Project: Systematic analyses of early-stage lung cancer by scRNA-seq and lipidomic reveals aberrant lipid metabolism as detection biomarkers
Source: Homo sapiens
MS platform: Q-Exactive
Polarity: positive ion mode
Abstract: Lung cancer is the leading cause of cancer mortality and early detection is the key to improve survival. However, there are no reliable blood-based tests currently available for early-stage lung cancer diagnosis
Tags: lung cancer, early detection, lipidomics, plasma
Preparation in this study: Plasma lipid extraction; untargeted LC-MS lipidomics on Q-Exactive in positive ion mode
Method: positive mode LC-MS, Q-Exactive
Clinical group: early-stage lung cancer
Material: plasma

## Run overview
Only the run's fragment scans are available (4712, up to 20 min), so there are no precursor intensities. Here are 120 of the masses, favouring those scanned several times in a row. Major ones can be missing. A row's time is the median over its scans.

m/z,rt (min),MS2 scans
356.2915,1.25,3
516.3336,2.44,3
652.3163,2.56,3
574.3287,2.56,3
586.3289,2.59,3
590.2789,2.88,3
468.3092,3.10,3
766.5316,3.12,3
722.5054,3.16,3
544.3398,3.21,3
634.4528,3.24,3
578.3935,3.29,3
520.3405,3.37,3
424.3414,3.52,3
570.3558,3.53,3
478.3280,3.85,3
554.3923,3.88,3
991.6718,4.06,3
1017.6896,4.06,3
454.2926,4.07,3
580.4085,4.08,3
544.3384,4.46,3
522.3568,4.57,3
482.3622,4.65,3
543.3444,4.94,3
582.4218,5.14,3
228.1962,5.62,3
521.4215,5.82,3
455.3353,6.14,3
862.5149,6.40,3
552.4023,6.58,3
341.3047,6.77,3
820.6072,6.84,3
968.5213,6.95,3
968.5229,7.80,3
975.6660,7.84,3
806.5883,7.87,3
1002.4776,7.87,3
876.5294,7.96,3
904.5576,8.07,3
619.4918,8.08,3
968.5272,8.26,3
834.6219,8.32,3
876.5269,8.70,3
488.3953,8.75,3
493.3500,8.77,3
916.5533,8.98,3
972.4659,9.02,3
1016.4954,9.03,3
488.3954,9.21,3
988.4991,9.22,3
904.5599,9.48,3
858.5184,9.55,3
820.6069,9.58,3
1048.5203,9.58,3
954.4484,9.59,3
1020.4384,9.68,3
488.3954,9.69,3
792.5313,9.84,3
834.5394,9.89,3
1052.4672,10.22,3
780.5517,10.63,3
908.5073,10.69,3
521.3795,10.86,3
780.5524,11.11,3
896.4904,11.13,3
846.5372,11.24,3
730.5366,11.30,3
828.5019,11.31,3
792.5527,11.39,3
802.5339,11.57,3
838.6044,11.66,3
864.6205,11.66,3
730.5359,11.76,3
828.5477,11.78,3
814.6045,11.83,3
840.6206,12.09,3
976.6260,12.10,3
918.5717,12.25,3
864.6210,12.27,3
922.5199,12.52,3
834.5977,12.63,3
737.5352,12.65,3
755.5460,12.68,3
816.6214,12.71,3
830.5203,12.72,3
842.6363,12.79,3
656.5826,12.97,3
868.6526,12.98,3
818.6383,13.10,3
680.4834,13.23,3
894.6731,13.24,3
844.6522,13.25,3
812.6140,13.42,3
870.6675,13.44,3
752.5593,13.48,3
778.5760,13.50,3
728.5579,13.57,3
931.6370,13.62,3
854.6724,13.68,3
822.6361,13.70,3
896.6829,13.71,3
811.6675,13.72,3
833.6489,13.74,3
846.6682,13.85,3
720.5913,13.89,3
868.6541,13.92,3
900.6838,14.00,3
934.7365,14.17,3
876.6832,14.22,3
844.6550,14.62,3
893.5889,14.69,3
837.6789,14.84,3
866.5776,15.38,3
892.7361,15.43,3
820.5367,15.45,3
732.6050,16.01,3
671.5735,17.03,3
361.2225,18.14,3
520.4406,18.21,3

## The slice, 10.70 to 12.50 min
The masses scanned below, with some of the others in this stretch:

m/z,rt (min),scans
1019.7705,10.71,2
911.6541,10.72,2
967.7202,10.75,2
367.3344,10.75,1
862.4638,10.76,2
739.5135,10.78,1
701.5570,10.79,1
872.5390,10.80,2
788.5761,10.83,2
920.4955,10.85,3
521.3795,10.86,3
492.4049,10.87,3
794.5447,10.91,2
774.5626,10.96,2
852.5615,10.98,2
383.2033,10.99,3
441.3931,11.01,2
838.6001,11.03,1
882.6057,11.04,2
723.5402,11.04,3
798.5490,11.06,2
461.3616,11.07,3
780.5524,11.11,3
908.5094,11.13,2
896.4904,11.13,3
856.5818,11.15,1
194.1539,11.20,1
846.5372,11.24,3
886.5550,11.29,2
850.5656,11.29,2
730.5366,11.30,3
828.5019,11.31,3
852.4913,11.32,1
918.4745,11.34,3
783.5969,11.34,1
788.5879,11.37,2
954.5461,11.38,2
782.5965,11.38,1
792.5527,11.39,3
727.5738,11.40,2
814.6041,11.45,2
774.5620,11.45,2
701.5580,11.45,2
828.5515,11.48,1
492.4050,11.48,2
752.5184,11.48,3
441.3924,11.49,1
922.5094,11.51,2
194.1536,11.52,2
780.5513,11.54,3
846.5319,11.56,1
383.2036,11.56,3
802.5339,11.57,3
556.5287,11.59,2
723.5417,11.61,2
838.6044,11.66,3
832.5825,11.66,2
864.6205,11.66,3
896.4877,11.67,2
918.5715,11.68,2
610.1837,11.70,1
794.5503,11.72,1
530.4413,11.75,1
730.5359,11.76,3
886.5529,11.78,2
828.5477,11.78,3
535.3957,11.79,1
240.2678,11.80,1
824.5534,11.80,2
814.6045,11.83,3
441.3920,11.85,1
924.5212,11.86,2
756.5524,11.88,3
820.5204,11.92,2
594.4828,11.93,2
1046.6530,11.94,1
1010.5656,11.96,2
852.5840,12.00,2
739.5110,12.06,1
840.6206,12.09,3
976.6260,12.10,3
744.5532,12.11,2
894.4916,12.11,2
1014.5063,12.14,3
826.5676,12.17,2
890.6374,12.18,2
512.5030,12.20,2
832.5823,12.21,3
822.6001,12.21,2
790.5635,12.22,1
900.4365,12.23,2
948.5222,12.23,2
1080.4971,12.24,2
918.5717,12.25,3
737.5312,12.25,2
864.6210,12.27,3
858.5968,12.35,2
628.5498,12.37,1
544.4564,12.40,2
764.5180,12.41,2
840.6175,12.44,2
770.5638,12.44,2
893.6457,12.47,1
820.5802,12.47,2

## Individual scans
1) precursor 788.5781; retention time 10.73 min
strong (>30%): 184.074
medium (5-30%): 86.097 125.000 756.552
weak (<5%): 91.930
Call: Tentative composition C43H83NO9P+.
Annotated peaks: 86.097 C5H12N+ | 125.000 C2H6O4P+ | 756.552 C42H79NO8P+ (CH4O lost)

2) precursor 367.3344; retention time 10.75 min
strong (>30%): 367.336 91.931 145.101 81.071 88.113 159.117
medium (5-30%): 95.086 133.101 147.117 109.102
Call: Composition C27H43+; not identified further. Class: Steroids and steroid derivatives.
Annotated peaks: 81.071 C6H9+ | 95.086 C7H11+ | 109.102 C8H13+ | 133.101 C10H13+ | 145.101 C11H13+ | 147.117 C11H15+ | 159.117 C12H15+ | 367.336 C27H43+ (precursor)

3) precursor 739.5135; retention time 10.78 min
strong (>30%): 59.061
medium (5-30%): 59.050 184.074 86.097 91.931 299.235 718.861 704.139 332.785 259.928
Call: Probably SM 34:2;O2, C39H77N2O6P, as [M+K]+. This ion alone may not settle the call.
Annotated peaks: 59.050 C3H7O+ | 59.061 C2H7N2+ | 86.097 C5H12N+ | 299.235 C16H31N2O3+

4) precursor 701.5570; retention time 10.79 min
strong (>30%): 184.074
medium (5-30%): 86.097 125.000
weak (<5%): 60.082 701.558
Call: Comes out with scan 3, and together they fit one molecule, C39H77N2O6P, as [M+K]+ there and [M+H]+ here. [M+H]+ of SM 34:2;O2, C39H77N2O6P (rule-based lipid annotation).
Annotated peaks: 60.082 C3H10N+ | 86.097 C5H12N+ | 125.000 C2H6O4P+ | 701.558 C39H78N2O6P+ (precursor)

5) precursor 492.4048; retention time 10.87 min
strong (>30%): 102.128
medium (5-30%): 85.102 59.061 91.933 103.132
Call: Tentative composition C30H54NO4+.
Annotated peaks: 85.102 C6H13+ | 102.128 C6H16N+

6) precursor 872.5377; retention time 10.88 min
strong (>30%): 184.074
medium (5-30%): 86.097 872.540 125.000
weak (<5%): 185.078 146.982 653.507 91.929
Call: Tentative composition C47H80NNaO10P+. This ion alone may not settle the call.
Annotated peaks: 86.097 C5H12N+ | 872.540 C47H80NNaO10P+ (precursor)

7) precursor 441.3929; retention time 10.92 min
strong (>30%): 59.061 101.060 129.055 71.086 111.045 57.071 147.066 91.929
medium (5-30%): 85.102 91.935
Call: Likely formula C27H52O4 ([M+H]+, ion C27H53O4+). Class: Fatty Acyls.
Annotated peaks: 57.071 C4H9+ | 71.086 C5H11+ | 85.102 C6H13+ | 101.060 C5H9O2+ | 111.045 C6H7O2+ | 129.055 C6H9O3+ | 147.066 C6H11O4+
Chance of each structure for C27H52O4 [M+H]+: 0.14 CCCCCCCCCCCCCOC(=O)CCCCC(=O)OCCCCCCCC (in silico) | 0.86 something else

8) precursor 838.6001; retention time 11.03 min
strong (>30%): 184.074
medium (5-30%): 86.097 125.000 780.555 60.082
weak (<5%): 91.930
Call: Fragments with one fitting formula: 86.097 C5H12N+, 60.082 C3H10N+.

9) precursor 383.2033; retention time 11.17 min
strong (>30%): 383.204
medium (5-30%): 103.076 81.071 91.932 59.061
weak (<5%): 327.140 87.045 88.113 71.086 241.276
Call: [M+Na]+ of C18H32O7, probably Tributyl citrate, CCCCOC(=O)CC(O)(CC(=O)OCCCC)C(=O)OCCCC. Class: Carboxylic acids and derivatives. This ion alone may not settle the call.
Annotated peaks: 71.086 C5H11+ | 81.071 C6H9+ | 87.045 C4H7O2+ | 103.076 C5H11O2+ (piece *C(=O)OCCCC) | 383.204 C18H32NaO7+ (precursor)

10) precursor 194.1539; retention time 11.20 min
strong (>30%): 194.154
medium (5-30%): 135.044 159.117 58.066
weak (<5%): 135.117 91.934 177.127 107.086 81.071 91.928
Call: Likely formula C12H19NO ([M+H]+, ion C12H20NO+).

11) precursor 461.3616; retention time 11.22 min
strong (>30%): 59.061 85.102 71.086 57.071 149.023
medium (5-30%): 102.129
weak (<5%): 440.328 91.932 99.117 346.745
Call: Composition C29H49O4+; not identified further. This scan alone may not settle the call.
Annotated peaks: 57.071 C4H9+ | 71.086 C5H11+ | 85.102 C6H13+ | 99.117 C7H15+ | 149.023 C8H5O3+

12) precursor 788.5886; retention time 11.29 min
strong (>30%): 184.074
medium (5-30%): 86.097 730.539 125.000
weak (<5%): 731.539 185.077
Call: Tentative composition C42H83N3O8P+.
Annotated peaks: 86.097 C5H12N+ | 125.000 C2H6O4P+ | 730.539 C40H77NO8P+ (C2H6N2 lost) | 731.539 C39H76N2O8P+ (C3H7N lost)

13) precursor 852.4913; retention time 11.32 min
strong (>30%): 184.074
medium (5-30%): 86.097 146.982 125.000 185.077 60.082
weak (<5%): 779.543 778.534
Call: Fragments with one fitting formula: 86.097 C5H12N+, 60.082 C3H10N+.

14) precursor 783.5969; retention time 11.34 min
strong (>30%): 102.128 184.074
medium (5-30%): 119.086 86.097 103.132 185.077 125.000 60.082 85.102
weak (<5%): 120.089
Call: Fragments with one fitting formula: 119.086 C9H11+, 102.128 C6H16N+, 86.097 C5H12N+, 85.102 C6H13+, 60.082 C3H10N+.

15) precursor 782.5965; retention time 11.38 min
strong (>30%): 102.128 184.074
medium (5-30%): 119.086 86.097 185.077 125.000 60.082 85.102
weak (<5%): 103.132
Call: Fragments with one fitting formula: 119.086 C9H11+, 102.128 C6H16N+, 86.097 C5H12N+, 85.102 C6H13+, 60.082 C3H10N+.

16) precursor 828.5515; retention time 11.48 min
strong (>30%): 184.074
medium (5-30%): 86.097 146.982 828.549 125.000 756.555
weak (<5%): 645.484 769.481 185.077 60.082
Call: Tentative composition C46H80NNaO8P+. Class: Glycerophospholipids.
Annotated peaks: 86.097 C5H12N+ | 146.982 C2H5NaO4P+ | 769.481 C43H71NaO8P+ (C3H9N lost) | 828.549 C46H80NNaO8P+ (precursor)

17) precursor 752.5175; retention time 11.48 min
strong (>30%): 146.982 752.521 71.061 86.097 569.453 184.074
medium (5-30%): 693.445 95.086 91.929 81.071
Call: Tentative composition C40H76NNaO8P+.
Annotated peaks: 81.071 C6H9+ | 86.097 C5H12N+ | 95.086 C7H11+ | 146.982 C2H5NaO4P+ | 752.521 C40H76NNaO8P+ (precursor)

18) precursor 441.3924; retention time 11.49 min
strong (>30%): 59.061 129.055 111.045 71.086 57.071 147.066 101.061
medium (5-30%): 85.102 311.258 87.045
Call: Likely formula C27H52O4 ([M+H]+, ion C27H53O4+). Class: Fatty Acyls.
Annotated peaks: 57.071 C4H9+ | 71.086 C5H11+ | 85.102 C6H13+ | 87.045 C4H7O2+ | 101.061 C5H9O2+ | 111.045 C6H7O2+ | 129.055 C6H9O3+ | 147.066 C6H11O4+ | 311.258 C19H35O3+
Chance of each structure for C27H52O4 [M+H]+: 0.14 CCCCCCCCCCCCCOC(=O)CCCCC(=O)OCCCCCCCC (in silico) | 0.86 something else

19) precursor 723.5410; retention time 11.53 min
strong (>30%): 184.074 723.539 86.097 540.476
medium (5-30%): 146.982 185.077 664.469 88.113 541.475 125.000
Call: Composition C39H77N2NaO6P+; not identified further. Class: Sphingolipids.
Annotated peaks: 86.097 C5H12N+ | 88.113 C5H14N+ | 146.982 C2H5NaO4P+ | 664.469 C36H68NNaO6P+ (C3H9N lost) | 723.539 C39H77N2NaO6P+ (precursor)

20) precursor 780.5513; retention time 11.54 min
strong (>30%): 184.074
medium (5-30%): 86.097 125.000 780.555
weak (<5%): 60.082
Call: Level 3: PC 36:5 | C44H78NO8P | [M+H]+.
Annotated peaks: 86.097 C5H12N+ | 125.000 C2H6O4P+ | 780.555 C44H79NO8P+ (precursor)

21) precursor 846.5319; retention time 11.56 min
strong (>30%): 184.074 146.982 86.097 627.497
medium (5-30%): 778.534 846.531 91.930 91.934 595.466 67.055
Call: Fragments with one fitting formula: 86.097 C5H12N+, 67.055 C5H7+.

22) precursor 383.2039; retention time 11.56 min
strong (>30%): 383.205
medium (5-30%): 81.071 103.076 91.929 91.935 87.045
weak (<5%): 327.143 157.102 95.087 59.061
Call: [M+Na]+ of C18H32O7, probably Tributyl citrate, CCCCOC(=O)CC(O)(CC(=O)OCCCC)C(=O)OCCCC. This scan alone may not settle the call.
Annotated peaks: 81.071 C6H9+ | 87.045 C4H7O2+ | 95.087 C7H11+ | 103.076 C5H11O2+ (piece *C(=O)OCCCC) | 157.102 C12H13+ | 327.143 C14H24NaO7+ (C4H8 lost) | 383.205 C18H32NaO7+ (precursor)
Chance of each structure for C18H32O7 [M+Na]+: 0.73 Tributyl citrate, CCCCOC(=O)CC(O)(CC(=O)OCCCC)C(=O)OCCCC | 0.27 something else

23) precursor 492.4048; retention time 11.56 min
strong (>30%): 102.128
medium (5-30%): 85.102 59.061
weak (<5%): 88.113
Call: Tentative composition C30H54NO4+.
Annotated peaks: 85.102 C6H13+

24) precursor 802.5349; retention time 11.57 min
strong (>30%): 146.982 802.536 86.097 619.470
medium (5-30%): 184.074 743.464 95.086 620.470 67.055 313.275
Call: Appears at about the same time as scan 20, and the two masses fit one molecule, C44H78NO8P, as [M+H]+ there and [M+Na]+ here. That would make the ion C44H78NNaO8P+.
Annotated peaks: 67.055 C5H7+ | 86.097 C5H12N+ | 95.086 C7H11+ | 146.982 C2H5NaO4P+ | 313.275 C19H37O3+ | 743.464 C41H69NaO8P+ (C3H9N lost) | 802.536 C44H78NNaO8P+ (precursor)

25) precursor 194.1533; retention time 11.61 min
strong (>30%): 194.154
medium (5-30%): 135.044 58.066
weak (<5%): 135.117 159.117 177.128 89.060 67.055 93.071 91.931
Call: Likely formula C12H19NO ([M+H]+, ion C12H20NO+).

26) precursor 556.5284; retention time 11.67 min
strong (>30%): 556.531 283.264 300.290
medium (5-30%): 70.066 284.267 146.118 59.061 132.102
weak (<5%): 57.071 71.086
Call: Tentative composition C34H70NO4+.
Annotated peaks: 57.071 C4H9+ | 70.066 C4H8N+ | 71.086 C5H11+ | 132.102 C6H14NO2+ | 146.118 C7H16NO2+ | 283.264 C18H35O2+ | 300.290 C18H38NO2+ | 556.531 C34H70NO4+ (precursor)

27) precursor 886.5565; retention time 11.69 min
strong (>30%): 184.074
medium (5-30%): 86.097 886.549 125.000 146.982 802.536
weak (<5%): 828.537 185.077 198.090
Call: Tentative composition C48H82NNaO10P+. This ion alone may not settle the call.
Annotated peaks: 86.097 C5H12N+ | 146.982 C2H5NaO4P+ | 802.536 C44H78NNaO8P+ (C4H4O2 lost)

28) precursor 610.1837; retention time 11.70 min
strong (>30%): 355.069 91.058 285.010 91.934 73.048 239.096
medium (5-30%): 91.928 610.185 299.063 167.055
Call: Likely siloxane background ion.

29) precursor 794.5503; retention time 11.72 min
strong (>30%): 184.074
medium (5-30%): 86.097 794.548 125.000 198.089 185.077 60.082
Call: Fragments with one fitting formula: 86.097 C5H12N+, 60.082 C3H10N+.

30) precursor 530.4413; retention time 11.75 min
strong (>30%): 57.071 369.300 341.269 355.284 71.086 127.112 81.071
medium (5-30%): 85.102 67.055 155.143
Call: Composition C30H60NO6+; not identified further. Class: Glycerolipids.
Annotated peaks: 57.071 C4H9+ | 67.055 C5H7+ | 71.086 C5H11+ | 81.071 C6H9+ | 85.102 C6H13+ | 127.112 C8H15O+ | 155.143 C10H19O+ | 341.269 C20H37O4+ | 355.284 C21H39O4+ | 369.300 C22H41O4+

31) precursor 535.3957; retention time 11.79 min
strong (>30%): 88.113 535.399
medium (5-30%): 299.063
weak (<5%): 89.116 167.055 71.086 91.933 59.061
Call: Composition C30H56NaO6+; not identified further. This scan alone may not settle the call. Some main peaks are unassigned, so the spectrum may be mixed.

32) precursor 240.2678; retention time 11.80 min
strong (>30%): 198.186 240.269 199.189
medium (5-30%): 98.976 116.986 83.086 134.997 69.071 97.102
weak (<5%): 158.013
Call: Fragments with one fitting formula: 97.102 C7H13+, 83.086 C6H11+, 69.071 C5H9+.

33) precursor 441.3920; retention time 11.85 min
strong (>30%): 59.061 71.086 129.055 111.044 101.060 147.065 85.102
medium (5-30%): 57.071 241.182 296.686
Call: Likely formula C27H52O4 ([M+H]+, ion C27H53O4+). Class: Fatty Acyls.
Annotated peaks: 57.071 C4H9+ | 71.086 C5H11+ | 85.102 C6H13+ | 101.060 C5H9O2+ | 111.044 C6H7O2+ | 129.055 C6H9O3+ | 147.065 C6H11O4+ | 241.182 C14H25O3+
Chance of each structure for C27H52O4 [M+H]+: 0.14 CCCCCCCCCCCCCOC(=O)CCCCC(=O)OCCCCCCCC (in silico) | 0.86 something else

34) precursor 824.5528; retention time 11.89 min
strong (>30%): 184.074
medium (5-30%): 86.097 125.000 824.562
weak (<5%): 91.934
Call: Tentative composition C44H84KNO8P+. This ion alone may not settle the call.
Annotated peaks: 86.097 C5H12N+ | 824.562 C44H84KNO8P+ (precursor)

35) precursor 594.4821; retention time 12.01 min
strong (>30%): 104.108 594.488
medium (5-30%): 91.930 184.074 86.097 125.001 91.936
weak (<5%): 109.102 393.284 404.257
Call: Likely formula C32H68NO6P ([M+H]+, ion C32H69NO6P+). Class: Glycerophospholipids.
Annotated peaks: 86.097 C5H12N+ | 104.108 C5H14NO+ | 125.001 C2H6O4P+ | 594.488 C32H69NO6P+ (precursor)

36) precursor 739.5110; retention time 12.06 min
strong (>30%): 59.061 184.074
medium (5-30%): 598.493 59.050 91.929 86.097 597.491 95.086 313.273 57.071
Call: Tentative composition C41H73NO8P+. Class: Glycerophospholipids. The selected precursor is its M+1 isotope peak.

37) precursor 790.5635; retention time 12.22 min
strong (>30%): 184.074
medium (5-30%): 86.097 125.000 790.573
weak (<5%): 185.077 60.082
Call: Tentatively the lipid PC 34:2;O2 (C42H80NO10P, [M+H]+).
Annotated peaks: 86.097 C5H12N+ | 125.000 C2H6O4P+

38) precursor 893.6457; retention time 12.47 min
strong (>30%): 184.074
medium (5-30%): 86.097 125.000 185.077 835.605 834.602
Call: Tentative composition C51H91NO9P+.

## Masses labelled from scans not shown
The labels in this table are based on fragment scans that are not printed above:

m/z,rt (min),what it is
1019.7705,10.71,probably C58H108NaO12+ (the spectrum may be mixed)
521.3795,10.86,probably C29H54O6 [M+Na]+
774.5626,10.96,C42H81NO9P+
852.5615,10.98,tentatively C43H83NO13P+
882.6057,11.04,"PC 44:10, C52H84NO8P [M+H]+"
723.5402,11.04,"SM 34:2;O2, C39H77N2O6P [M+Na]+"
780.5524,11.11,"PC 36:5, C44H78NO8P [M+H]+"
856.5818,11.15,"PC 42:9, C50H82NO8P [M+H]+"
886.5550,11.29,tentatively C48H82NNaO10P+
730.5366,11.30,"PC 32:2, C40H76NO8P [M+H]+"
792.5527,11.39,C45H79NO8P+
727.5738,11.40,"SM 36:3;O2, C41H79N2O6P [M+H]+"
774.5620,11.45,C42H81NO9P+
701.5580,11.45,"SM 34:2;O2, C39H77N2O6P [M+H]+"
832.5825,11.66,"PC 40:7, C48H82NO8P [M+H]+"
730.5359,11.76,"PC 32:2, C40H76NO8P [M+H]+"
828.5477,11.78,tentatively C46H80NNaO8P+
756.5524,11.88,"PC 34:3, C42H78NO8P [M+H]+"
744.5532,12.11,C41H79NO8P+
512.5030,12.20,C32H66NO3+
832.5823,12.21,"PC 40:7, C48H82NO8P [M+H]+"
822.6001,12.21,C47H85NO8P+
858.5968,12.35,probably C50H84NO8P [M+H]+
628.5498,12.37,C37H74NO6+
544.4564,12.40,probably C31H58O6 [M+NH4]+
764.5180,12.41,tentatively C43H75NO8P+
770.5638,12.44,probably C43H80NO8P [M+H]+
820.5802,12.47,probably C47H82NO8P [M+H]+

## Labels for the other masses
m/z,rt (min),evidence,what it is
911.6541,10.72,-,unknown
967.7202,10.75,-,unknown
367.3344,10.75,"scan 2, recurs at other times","C27H43+ (perhaps background, or a peak's tail)"
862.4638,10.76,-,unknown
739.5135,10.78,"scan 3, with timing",probably [M+K]+ of the molecule that gives 701.5570 (SM 34:2;O2)
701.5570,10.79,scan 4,"SM 34:2;O2, C39H77N2O6P [M+H]+"
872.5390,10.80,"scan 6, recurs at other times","tentatively C47H80NNaO10P+ (perhaps background, or a peak's tail)"
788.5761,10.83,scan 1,tentatively C43H83NO9P+
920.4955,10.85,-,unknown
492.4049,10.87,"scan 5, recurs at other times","tentatively C30H54NO4+ (perhaps background, or a peak's tail)"
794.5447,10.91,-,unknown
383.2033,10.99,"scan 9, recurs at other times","likely Tributyl citrate, C18H32O7 [M+Na]+, usually a lab contaminant (perhaps background, or a peak's tail)"
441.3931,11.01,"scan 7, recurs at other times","probably C27H52O4 [M+H]+ (perhaps background, or a peak's tail)"
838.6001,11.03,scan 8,unknown
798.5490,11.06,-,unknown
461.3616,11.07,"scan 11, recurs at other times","probably C29H49O4+ (perhaps background, or a peak's tail)"
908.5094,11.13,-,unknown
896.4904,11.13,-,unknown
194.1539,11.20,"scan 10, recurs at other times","probably C12H19NO [M+H]+ (perhaps background, or a peak's tail)"
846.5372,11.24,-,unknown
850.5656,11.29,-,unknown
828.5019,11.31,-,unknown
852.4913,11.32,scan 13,unknown
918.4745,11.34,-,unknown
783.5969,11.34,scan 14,unknown
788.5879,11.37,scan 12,tentatively C42H83N3O8P+
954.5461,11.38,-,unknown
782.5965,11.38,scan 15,unknown
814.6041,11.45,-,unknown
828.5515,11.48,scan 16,tentatively C46H80NNaO8P+
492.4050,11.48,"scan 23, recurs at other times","tentatively C30H54NO4+ (perhaps background, or a peak's tail)"
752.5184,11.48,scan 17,tentatively C40H76NNaO8P+
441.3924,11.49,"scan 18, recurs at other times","probably C27H52O4 [M+H]+ (perhaps background, or a peak's tail)"
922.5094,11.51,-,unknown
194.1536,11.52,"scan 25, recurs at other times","probably C12H19NO [M+H]+ (perhaps background, or a peak's tail)"
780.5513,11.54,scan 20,"PC 36:5, C44H78NO8P [M+H]+"
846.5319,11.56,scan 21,unknown
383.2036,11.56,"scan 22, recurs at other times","likely Tributyl citrate, C18H32O7 [M+Na]+, usually a lab contaminant (perhaps background, or a peak's tail)"
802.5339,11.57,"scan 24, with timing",probably [M+Na]+ of the molecule that gives 780.5513 (PC 36:5)
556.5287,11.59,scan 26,tentatively C34H70NO4+
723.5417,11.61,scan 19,C39H77N2NaO6P+
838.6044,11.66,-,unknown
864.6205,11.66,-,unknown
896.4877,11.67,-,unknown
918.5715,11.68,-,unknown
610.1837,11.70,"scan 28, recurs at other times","probably a siloxane background ion (perhaps background, or a peak's tail)"
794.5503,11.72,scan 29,unknown
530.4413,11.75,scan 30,C30H60NO6+
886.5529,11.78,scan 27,tentatively C48H82NNaO10P+
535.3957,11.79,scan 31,probably C30H56NaO6+ (the spectrum may be mixed)
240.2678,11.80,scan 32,unknown
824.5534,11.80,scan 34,tentatively C44H84KNO8P+
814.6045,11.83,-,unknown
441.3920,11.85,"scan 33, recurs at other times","probably C27H52O4 [M+H]+ (perhaps background, or a peak's tail)"
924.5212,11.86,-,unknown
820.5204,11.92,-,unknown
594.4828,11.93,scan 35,probably C32H68NO6P [M+H]+
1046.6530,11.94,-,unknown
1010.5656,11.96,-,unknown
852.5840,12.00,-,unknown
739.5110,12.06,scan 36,perhaps an isotope peak of C41H73NO8P+
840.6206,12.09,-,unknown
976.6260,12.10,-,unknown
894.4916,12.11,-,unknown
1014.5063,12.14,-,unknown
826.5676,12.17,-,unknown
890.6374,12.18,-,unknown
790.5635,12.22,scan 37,"tentatively PC 34:2;O2, C42H80NO10P [M+H]+"
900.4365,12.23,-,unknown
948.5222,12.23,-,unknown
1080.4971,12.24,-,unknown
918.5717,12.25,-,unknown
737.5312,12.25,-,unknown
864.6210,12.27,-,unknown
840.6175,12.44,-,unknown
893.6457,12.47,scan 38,perhaps an isotope peak of C51H91NO9P+

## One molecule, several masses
- At 10.79 min, 2 masses probably come from one molecule, SM 34:2;O2 (C39H77N2O6P): 701.5570 [M+H]+ and 739.5135 [M+K]+.
- At 11.54 min, 2 masses probably come from one molecule, PC 36:5 (C44H78NO8P): 780.5513 [M+H]+ and 802.5339 [M+Na]+.